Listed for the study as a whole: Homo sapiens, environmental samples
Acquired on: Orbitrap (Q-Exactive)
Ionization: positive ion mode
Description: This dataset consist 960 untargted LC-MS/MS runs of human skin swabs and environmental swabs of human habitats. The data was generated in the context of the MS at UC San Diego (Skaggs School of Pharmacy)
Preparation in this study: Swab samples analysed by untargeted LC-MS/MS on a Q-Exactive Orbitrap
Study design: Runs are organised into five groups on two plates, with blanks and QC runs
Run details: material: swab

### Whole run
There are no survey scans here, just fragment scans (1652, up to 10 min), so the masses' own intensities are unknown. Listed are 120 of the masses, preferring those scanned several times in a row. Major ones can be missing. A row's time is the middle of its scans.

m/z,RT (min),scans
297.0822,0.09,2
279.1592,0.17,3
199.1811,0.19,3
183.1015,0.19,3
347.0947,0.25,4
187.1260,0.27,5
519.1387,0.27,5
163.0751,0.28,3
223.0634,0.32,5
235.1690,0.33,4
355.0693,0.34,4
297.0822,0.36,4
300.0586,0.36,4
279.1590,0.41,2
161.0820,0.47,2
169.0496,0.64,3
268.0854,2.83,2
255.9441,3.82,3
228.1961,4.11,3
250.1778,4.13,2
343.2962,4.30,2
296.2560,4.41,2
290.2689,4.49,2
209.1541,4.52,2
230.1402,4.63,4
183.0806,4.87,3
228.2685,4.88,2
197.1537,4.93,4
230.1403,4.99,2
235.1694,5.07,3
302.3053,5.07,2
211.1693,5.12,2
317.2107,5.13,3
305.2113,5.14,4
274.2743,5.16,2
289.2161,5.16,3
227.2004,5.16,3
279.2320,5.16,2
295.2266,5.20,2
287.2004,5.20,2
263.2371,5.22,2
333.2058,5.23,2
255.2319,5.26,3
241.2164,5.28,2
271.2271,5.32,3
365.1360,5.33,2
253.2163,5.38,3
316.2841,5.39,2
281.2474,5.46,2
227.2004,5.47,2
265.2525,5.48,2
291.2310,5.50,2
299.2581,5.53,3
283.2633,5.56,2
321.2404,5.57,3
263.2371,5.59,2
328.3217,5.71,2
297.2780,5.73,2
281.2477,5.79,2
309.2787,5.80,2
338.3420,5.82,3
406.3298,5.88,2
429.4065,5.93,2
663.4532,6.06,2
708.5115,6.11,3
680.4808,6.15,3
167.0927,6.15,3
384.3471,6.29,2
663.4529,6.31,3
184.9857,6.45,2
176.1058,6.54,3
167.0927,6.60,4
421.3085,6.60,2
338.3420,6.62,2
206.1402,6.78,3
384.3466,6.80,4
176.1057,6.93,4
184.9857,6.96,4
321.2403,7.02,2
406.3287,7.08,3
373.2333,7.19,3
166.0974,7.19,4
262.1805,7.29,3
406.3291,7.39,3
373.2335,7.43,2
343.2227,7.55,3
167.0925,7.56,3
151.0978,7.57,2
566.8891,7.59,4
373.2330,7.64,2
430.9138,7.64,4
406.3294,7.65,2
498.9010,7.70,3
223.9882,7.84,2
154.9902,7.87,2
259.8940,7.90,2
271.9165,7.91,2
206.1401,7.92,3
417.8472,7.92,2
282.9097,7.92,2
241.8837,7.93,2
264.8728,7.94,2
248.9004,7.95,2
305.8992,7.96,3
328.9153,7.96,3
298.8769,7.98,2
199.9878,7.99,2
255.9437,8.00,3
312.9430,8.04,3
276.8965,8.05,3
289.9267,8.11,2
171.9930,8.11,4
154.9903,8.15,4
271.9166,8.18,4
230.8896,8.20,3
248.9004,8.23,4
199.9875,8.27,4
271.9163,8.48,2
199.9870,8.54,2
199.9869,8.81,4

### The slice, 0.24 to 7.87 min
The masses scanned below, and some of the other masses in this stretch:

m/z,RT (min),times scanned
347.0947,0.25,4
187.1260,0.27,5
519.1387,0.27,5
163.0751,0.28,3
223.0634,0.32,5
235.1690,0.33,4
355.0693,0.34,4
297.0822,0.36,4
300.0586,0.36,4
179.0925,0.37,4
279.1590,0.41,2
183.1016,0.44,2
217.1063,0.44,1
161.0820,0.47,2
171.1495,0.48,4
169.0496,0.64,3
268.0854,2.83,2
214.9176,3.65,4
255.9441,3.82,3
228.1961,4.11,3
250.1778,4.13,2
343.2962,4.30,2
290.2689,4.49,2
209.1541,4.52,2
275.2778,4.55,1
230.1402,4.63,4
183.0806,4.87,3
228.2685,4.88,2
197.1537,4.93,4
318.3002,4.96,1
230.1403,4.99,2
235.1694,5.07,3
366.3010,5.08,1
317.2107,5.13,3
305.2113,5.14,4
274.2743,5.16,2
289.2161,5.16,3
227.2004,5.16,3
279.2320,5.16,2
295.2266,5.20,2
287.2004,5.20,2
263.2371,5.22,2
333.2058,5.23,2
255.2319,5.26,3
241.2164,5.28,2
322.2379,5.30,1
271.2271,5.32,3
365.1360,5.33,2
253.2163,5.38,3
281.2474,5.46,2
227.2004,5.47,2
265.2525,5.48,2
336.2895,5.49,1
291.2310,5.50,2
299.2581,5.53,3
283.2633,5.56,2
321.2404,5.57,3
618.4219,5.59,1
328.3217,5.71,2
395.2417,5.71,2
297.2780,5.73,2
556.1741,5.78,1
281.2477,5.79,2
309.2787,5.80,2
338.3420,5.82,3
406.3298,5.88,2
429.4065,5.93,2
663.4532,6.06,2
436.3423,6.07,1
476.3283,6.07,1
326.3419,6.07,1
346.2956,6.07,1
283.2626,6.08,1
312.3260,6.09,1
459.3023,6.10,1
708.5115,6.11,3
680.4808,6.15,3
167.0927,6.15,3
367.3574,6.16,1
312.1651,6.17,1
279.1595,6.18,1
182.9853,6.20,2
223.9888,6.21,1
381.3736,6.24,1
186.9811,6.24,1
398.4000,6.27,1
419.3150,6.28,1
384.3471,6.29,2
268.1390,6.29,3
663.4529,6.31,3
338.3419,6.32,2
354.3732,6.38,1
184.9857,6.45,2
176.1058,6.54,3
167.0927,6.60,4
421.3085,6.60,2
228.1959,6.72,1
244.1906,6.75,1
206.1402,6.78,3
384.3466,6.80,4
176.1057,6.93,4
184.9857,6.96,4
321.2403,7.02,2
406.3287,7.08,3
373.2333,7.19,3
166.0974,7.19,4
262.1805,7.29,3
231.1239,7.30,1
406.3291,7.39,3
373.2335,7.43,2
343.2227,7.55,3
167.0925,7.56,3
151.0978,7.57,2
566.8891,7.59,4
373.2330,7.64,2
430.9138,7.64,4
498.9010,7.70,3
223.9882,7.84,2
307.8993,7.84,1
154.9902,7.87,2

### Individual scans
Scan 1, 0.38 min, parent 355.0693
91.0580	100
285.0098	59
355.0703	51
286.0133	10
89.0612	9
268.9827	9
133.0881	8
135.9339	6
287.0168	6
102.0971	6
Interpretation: Reads as siloxane background ion. Confidence 0.95.

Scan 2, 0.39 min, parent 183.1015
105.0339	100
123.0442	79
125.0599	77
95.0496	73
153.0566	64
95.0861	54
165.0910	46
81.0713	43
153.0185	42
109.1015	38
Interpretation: C10H15O3+; most likely C10H14O3 as [M+H]+. No structure assigned. Confidence 0.84.
Annotated peaks: 95.0496 C6H7O+ (C4H8O2 lost); 95.0861 C7H11+ (C3H4O3 lost); 105.0339 C7H5O+; 109.1015 C8H13+ (C2H2O3 lost); 123.0442 C7H7O2+ (C3H8O lost); 125.0599 C7H9O2+ (C3H6O lost); 165.0910 C10H13O2+ (H2O lost)

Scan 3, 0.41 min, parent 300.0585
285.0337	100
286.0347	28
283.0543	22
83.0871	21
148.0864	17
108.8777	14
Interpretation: Reads as siloxane background ion. A better scan would help confirm this. Confidence 0.93.

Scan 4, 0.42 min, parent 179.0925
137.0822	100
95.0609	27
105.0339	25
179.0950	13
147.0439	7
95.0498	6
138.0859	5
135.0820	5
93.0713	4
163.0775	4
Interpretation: Tentative composition C8H11N4O+. A better scan would help confirm this. Confidence 0.78.
Annotated peaks: 95.0498 C6H7O+ (C2H4N4 lost); 95.0609 C5H7N2+ (C3H4N2O lost); 137.0822 C6H9N4+ (C2H2O lost); 179.0950 C8H11N4O+ precursor

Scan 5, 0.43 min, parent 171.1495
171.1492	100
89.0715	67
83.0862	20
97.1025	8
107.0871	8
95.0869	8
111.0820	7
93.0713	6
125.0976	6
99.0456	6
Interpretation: C9H19N2O+; most likely C9H18N2O as [M+H]+. No structure assigned. Confidence 0.88.
Candidates for C9H18N2O [M+H]+, with the chance of each: 3-Cyclohexyl-1,1-dimethylurea, CN(C)C(=O)NC1CCCCC1 24%; 1-Cyclohexyl-3-ethylurea, CCNC(=O)NC1CCCCC1 5%; not listed 71%
Annotated peaks: 83.0862 C6H11+ (C3H8N2O lost); 89.0715 C3H9N2O+ (C6H10 lost); 93.0713 C7H9+; 97.1025 C7H13+ (C2H6N2O lost); 125.0976 C8H13O+ (CH6N2 lost); 171.1492 C9H19N2O+ precursor

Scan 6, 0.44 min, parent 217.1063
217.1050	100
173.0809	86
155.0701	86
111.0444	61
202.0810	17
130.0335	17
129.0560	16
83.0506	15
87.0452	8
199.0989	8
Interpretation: Low-mass fragments fit 111.0444 C6H7O2+.

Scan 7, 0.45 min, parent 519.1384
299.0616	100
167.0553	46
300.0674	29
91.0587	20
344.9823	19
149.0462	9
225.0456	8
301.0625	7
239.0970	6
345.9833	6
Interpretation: Reads as siloxane background ion. Confidence 0.95.

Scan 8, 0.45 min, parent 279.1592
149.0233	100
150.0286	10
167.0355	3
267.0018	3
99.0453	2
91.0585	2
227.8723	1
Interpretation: Tentatively Dibutyl phthalate, CCCCOC(=O)c1ccccc1C(=O)OCCCC or a related isomer (C16H22O4, [M+H]+). Confidence 0.58. Likely class: Benzene and substituted derivatives. A better scan would help confirm this.
Annotated peaks: 149.0233 C8H5O3+

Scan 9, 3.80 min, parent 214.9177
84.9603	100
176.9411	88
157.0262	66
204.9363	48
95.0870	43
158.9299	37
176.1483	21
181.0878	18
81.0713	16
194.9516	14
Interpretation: Reads as inorganic or metal-containing ion. A better scan would help confirm this. Confidence 0.78.

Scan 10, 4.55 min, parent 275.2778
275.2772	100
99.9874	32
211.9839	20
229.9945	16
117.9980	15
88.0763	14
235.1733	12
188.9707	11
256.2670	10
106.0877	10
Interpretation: Tentative composition C16H36NO2+. What was isolated is the M+1 isotope of that ion.

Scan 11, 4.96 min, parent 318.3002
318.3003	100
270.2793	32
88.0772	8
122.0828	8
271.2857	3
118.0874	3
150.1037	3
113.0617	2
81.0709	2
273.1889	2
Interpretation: Tentative composition C18H40NO3+. Confidence 0.87.
Annotated peaks: 81.0709 C6H9+; 118.0874 C5H12NO2+; 270.2793 C17H36NO+ (CH4O2 lost); 318.3003 C18H40NO3+ precursor

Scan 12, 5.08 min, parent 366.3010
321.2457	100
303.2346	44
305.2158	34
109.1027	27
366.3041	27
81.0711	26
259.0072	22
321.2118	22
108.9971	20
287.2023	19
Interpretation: Composition C22H40NO3+; not identified further. A better scan would help confirm this. Much of the strong signal is not assigned to this ion.

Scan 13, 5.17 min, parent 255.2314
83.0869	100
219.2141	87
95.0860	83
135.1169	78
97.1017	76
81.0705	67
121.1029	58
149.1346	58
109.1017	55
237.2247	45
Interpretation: Composition C16H31O2+; not identified further. A better scan would help confirm this.

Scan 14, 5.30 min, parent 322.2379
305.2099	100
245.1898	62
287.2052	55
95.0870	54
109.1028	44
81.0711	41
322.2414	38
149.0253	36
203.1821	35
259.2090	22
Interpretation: Tentative composition C19H32NO3+. Another ion of the same compound would help confirm this.

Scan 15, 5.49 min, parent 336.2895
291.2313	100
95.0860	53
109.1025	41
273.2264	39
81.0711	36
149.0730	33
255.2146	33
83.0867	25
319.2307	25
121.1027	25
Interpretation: Tentative composition C21H38NO2+. The call may need more than this one scan.

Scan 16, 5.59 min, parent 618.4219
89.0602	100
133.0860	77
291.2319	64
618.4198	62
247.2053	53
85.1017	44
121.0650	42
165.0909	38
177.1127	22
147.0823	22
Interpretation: Low-mass fragments fit 121.0650 C8H9O+, 89.0602 C4H9O2+, 85.1017 C6H13+.

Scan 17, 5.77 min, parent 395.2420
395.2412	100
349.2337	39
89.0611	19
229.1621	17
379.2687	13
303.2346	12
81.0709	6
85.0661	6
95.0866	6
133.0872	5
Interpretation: Tentative composition C20H36NaO6+. A better scan would help confirm this.

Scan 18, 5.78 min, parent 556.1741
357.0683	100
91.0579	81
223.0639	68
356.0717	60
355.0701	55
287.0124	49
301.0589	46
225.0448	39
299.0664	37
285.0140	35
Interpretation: Unassigned.

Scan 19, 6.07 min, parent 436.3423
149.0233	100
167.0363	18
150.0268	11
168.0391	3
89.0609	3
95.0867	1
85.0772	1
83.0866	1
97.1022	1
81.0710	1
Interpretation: C26H46NO4+; most likely C26H42O4 as [M+NH4]+. No structure assigned. Confidence 0.84. Likely class: Benzene and substituted derivatives.
Candidates for C26H42O4 [M+NH4]+, with the chance of each: Dinonyl phthalate, CCCCCCCCCOC(=O)c1ccccc1C(=O)OCCCCCCCCC 10%; dinonan-2-yl benzene-1,3-dicarboxylate, CCCCCCCC(C)OC(=O)c1cccc(C(=O)OC(C)CCCCCCC)c1 3%; Di(2,6-dimethyl-4-heptyl) phthalate, CC(C)CC(CC(C)C)OC(=O)c1ccccc1C(=O)OC(CC(C)C)CC(C)C 3%; not listed 84%
Annotated peaks: 149.0233 C8H5O3+

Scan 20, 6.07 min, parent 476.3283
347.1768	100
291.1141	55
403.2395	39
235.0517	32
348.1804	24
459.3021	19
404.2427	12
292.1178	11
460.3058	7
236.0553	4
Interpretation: Tentative composition C28H47NO3P+. Another ion of the same compound would help confirm this.

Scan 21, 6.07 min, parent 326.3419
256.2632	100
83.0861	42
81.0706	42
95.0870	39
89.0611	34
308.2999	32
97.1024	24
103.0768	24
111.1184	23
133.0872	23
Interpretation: Low-mass fragments fit 83.0861 C6H11+, 81.0706 C6H9+.

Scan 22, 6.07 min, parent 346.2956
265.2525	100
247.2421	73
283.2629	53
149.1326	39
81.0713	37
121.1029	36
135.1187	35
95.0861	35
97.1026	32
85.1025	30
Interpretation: Low-mass fragments fit 95.0861 C7H11+.

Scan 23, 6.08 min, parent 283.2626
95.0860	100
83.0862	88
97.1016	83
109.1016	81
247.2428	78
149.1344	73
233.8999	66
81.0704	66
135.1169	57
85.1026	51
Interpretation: Composition C18H35O2+; not identified further. A better scan would help confirm this.

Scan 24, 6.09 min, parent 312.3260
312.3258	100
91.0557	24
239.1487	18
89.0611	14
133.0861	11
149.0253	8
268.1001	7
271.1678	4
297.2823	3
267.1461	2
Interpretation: Composition C20H42NO+; not identified further. A better scan would help confirm this.

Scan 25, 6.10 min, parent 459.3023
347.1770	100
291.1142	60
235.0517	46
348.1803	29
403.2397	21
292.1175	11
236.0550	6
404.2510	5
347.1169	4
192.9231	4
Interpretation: Tentative composition C28H44O3P+. Another ion of the same compound would help confirm this.

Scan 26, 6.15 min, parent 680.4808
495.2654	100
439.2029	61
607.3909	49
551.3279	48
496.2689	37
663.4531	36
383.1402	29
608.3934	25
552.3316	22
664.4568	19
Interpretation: Tentative composition C42H67NO4P+. A better scan would help confirm this.

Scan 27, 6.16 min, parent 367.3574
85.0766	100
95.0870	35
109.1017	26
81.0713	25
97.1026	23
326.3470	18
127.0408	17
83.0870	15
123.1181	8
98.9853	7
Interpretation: Low-mass fragments fit 109.1017 C8H13+, 85.0766 C4H9N2+.

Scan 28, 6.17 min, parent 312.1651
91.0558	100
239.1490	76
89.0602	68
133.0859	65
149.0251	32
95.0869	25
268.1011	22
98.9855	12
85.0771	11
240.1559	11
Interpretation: Low-mass fragments fit 89.0602 C4H9O2+.

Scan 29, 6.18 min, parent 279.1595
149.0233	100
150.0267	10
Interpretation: C16H23O4+; most likely C16H22O4 as [M+H]+. No structure assigned. Confidence 0.78.
Annotated peaks: 149.0233 C8H5O3+

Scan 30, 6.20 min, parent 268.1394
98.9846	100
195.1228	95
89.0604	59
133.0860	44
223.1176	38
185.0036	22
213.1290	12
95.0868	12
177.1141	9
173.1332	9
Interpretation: Tentative composition C10H22NO7+. The call may need more than this one scan. Confidence 0.83.
Annotated peaks: 89.0604 C4H9O2+; 95.0868 C7H11+; 133.0860 C6H13O3+; 195.1228 C8H19O5+ (C2H3NO2 lost); 223.1176 C9H19O6+ (CH3NO lost)

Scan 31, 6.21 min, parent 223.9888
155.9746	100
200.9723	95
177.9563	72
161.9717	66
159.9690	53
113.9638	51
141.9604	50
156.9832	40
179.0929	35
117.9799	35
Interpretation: Reads as inorganic or metal-containing ion. Confidence 0.65.

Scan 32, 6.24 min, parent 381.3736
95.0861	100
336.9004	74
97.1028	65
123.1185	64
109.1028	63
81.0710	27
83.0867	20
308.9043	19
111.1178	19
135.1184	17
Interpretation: Low-mass fragments fit 111.1178 C8H15+, 95.0861 C7H11+.

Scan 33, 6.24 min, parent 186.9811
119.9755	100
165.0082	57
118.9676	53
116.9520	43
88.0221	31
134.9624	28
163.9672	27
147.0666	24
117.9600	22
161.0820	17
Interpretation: Reads as inorganic or metal-containing ion. A better scan would help confirm this. Confidence 0.78.

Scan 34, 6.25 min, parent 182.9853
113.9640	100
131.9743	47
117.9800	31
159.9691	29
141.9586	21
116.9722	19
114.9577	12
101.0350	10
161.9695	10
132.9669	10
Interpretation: Reads as inorganic or metal-containing ion. Confidence 0.80.

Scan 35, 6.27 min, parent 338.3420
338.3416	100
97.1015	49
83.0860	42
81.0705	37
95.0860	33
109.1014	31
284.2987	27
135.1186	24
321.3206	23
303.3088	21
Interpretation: Composition C22H44NO+; not identified further. A better scan would help confirm this. Confidence 0.96.
Annotated peaks: 81.0705 C6H9+; 83.0860 C6H11+; 95.0860 C7H11+; 97.1015 C7H13+; 109.1014 C8H13+; 338.3416 C22H44NO+ precursor

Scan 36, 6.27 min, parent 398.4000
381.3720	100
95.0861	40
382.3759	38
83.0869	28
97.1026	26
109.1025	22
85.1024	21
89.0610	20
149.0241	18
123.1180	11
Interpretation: Low-mass fragments fit 95.0861 C7H11+.

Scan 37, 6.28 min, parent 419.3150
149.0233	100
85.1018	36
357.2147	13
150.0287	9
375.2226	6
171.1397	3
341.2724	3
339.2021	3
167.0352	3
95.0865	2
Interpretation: Tentatively Diisononyl phthalate, CC(C)CCCCCCOC(=O)c1ccccc1C(=O)OCCCCCCC(C)C or a related isomer (C26H42O4, [M+H]+). Confidence 0.55. Likely class: Benzene and substituted derivatives.
Annotated peaks: 85.1018 C6H13+; 149.0233 C8H5O3+

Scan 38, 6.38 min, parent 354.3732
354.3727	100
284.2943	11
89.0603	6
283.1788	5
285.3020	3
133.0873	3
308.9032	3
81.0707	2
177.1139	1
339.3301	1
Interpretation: Composition C23H48NO+; not identified further.

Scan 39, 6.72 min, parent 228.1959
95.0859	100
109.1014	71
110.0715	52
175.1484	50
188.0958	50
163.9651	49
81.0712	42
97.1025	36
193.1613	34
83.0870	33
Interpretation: Composition C13H26NO2+; not identified further.

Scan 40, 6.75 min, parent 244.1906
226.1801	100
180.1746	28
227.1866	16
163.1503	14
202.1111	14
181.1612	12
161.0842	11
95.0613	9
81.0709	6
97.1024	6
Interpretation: Likely N-Undecanoylglycine, CCCCCCCCCCC(=O)NCC(=O)O or a close isomer (C13H25NO3, [M+H]+).

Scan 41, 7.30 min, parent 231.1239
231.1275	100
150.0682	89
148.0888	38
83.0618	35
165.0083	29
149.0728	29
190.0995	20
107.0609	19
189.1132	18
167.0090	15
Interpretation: Precursor loses C2H2O to 189.1132. Low-mass fragments fit 107.0609 C6H7N2+.

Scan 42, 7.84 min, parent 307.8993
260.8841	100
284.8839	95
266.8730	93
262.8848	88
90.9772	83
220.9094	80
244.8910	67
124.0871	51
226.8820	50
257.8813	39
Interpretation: Reads as inorganic or metal-containing ion. Confidence 0.80.

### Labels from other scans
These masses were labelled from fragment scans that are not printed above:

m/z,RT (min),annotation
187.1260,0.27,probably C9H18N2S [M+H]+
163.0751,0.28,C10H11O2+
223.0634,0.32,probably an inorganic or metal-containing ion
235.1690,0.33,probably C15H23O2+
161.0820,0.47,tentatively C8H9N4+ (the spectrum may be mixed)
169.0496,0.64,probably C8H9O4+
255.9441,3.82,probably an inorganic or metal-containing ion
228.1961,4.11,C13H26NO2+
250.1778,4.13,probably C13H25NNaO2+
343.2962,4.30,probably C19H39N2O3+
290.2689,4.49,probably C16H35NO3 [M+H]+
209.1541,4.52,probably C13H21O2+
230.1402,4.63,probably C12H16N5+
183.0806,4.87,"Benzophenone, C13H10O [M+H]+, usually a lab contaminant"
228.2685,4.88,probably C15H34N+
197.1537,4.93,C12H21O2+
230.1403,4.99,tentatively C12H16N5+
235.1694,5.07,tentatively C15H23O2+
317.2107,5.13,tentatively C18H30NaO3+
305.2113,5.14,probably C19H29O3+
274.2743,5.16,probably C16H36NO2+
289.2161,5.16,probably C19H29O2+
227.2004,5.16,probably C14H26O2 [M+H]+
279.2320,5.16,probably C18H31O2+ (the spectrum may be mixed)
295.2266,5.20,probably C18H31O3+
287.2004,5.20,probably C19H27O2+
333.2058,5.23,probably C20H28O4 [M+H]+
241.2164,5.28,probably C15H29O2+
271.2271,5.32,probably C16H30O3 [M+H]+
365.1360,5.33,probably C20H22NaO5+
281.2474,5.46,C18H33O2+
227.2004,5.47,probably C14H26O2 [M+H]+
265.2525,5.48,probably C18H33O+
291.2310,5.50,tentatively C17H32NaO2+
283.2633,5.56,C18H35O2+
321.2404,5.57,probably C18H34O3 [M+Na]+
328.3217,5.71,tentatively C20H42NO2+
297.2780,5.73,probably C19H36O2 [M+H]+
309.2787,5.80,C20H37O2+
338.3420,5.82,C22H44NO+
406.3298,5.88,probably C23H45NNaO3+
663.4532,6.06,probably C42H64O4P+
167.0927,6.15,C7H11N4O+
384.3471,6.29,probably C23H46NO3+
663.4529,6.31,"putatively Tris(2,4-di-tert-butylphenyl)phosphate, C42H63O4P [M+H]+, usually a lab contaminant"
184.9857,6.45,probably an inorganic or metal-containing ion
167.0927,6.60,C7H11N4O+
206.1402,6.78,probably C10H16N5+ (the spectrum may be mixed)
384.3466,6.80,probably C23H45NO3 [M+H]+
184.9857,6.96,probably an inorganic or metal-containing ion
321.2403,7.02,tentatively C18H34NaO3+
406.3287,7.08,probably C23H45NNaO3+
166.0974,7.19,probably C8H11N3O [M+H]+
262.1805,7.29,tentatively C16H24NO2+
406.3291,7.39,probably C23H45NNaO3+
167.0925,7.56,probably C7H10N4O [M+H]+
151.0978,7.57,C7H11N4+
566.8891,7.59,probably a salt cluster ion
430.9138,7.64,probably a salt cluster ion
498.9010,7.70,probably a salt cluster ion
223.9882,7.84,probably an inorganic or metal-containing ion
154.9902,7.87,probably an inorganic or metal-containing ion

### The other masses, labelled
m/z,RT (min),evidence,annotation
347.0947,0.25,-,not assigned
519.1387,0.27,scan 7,probably a siloxane background ion
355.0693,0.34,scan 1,probably a siloxane background ion
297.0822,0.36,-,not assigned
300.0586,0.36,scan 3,probably a siloxane background ion
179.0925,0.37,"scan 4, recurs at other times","tentatively C8H11N4O+ (perhaps background, or a peak's tail)"
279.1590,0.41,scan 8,"tentatively Dibutyl phthalate or an isomer, C16H22O4 [M+H]+, usually a lab contaminant"
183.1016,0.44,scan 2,probably C10H14O3 [M+H]+
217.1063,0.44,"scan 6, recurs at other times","not assigned (perhaps background, or a peak's tail)"
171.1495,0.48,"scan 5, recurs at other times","probably C9H18N2O [M+H]+ (perhaps background, or a peak's tail)"
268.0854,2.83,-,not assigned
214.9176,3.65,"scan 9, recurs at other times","probably an inorganic or metal-containing ion (perhaps background, or a peak's tail)"
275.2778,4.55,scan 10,perhaps an isotope peak of C16H36NO2+
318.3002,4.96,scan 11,tentatively C18H40NO3+
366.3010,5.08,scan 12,probably C22H40NO3+ (the spectrum may be mixed)
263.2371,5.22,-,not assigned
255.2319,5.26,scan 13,probably C16H31O2+
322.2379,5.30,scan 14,tentatively C19H32NO3+
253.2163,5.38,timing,probably [M+H-H2O]+ of the molecule that gives 271.2271 (C16H30O3)
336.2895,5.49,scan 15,tentatively C21H38NO2+
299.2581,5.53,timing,probably [M+H]+ of the molecule that gives 321.2404 (C18H34O3)
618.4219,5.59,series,"likely a PEG-type polymer or detergent, in a series 44.026 Da apart in neutral mass"
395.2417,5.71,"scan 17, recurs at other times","tentatively C20H36NaO6+ (perhaps background, or a peak's tail)"
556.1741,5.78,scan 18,not assigned
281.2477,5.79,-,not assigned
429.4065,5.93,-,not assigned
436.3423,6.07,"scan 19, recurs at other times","probably C26H42O4 [M+NH4]+ (perhaps background, or a peak's tail)"
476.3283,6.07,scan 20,tentatively C28H47NO3P+
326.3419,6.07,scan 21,not assigned
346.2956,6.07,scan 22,not assigned
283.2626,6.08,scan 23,probably C18H35O2+
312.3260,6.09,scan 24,probably C20H42NO+
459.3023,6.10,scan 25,tentatively C28H44O3P+
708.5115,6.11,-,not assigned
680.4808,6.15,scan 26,tentatively C42H67NO4P+
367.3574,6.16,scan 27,not assigned
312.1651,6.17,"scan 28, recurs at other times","not assigned (perhaps background, or a peak's tail)"
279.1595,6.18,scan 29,probably C16H22O4 [M+H]+
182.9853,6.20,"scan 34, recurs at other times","probably an inorganic or metal-containing ion (perhaps background, or a peak's tail)"
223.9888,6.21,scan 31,probably an inorganic or metal-containing ion
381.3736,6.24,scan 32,not assigned
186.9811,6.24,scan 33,probably an inorganic or metal-containing ion
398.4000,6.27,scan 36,not assigned
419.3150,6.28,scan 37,"tentatively Diisononyl phthalate or an isomer, C26H42O4 [M+H]+, usually a lab contaminant"
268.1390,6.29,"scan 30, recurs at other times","tentatively C10H22NO7+ (perhaps background, or a peak's tail)"
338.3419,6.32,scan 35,probably C22H44NO+
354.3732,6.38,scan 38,probably C23H48NO+
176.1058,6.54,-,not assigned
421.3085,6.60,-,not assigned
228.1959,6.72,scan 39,probably C13H26NO2+
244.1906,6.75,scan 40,"likely N-Undecanoylglycine or an isomer, C13H25NO3 [M+H]+"
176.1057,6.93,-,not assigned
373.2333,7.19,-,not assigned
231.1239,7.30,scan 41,not assigned
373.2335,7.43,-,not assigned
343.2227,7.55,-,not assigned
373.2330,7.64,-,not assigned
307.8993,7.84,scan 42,probably an inorganic or metal-containing ion

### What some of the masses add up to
- At 5.32 min, 2 masses probably come from one molecule, C16H30O3: 271.2271 [M+H]+ and 253.2163 [M+H-H2O]+.
- At 5.57 min, 2 masses probably come from one molecule, C18H34O3: 321.2404 [M+Na]+ and 299.2581 [M+H]+.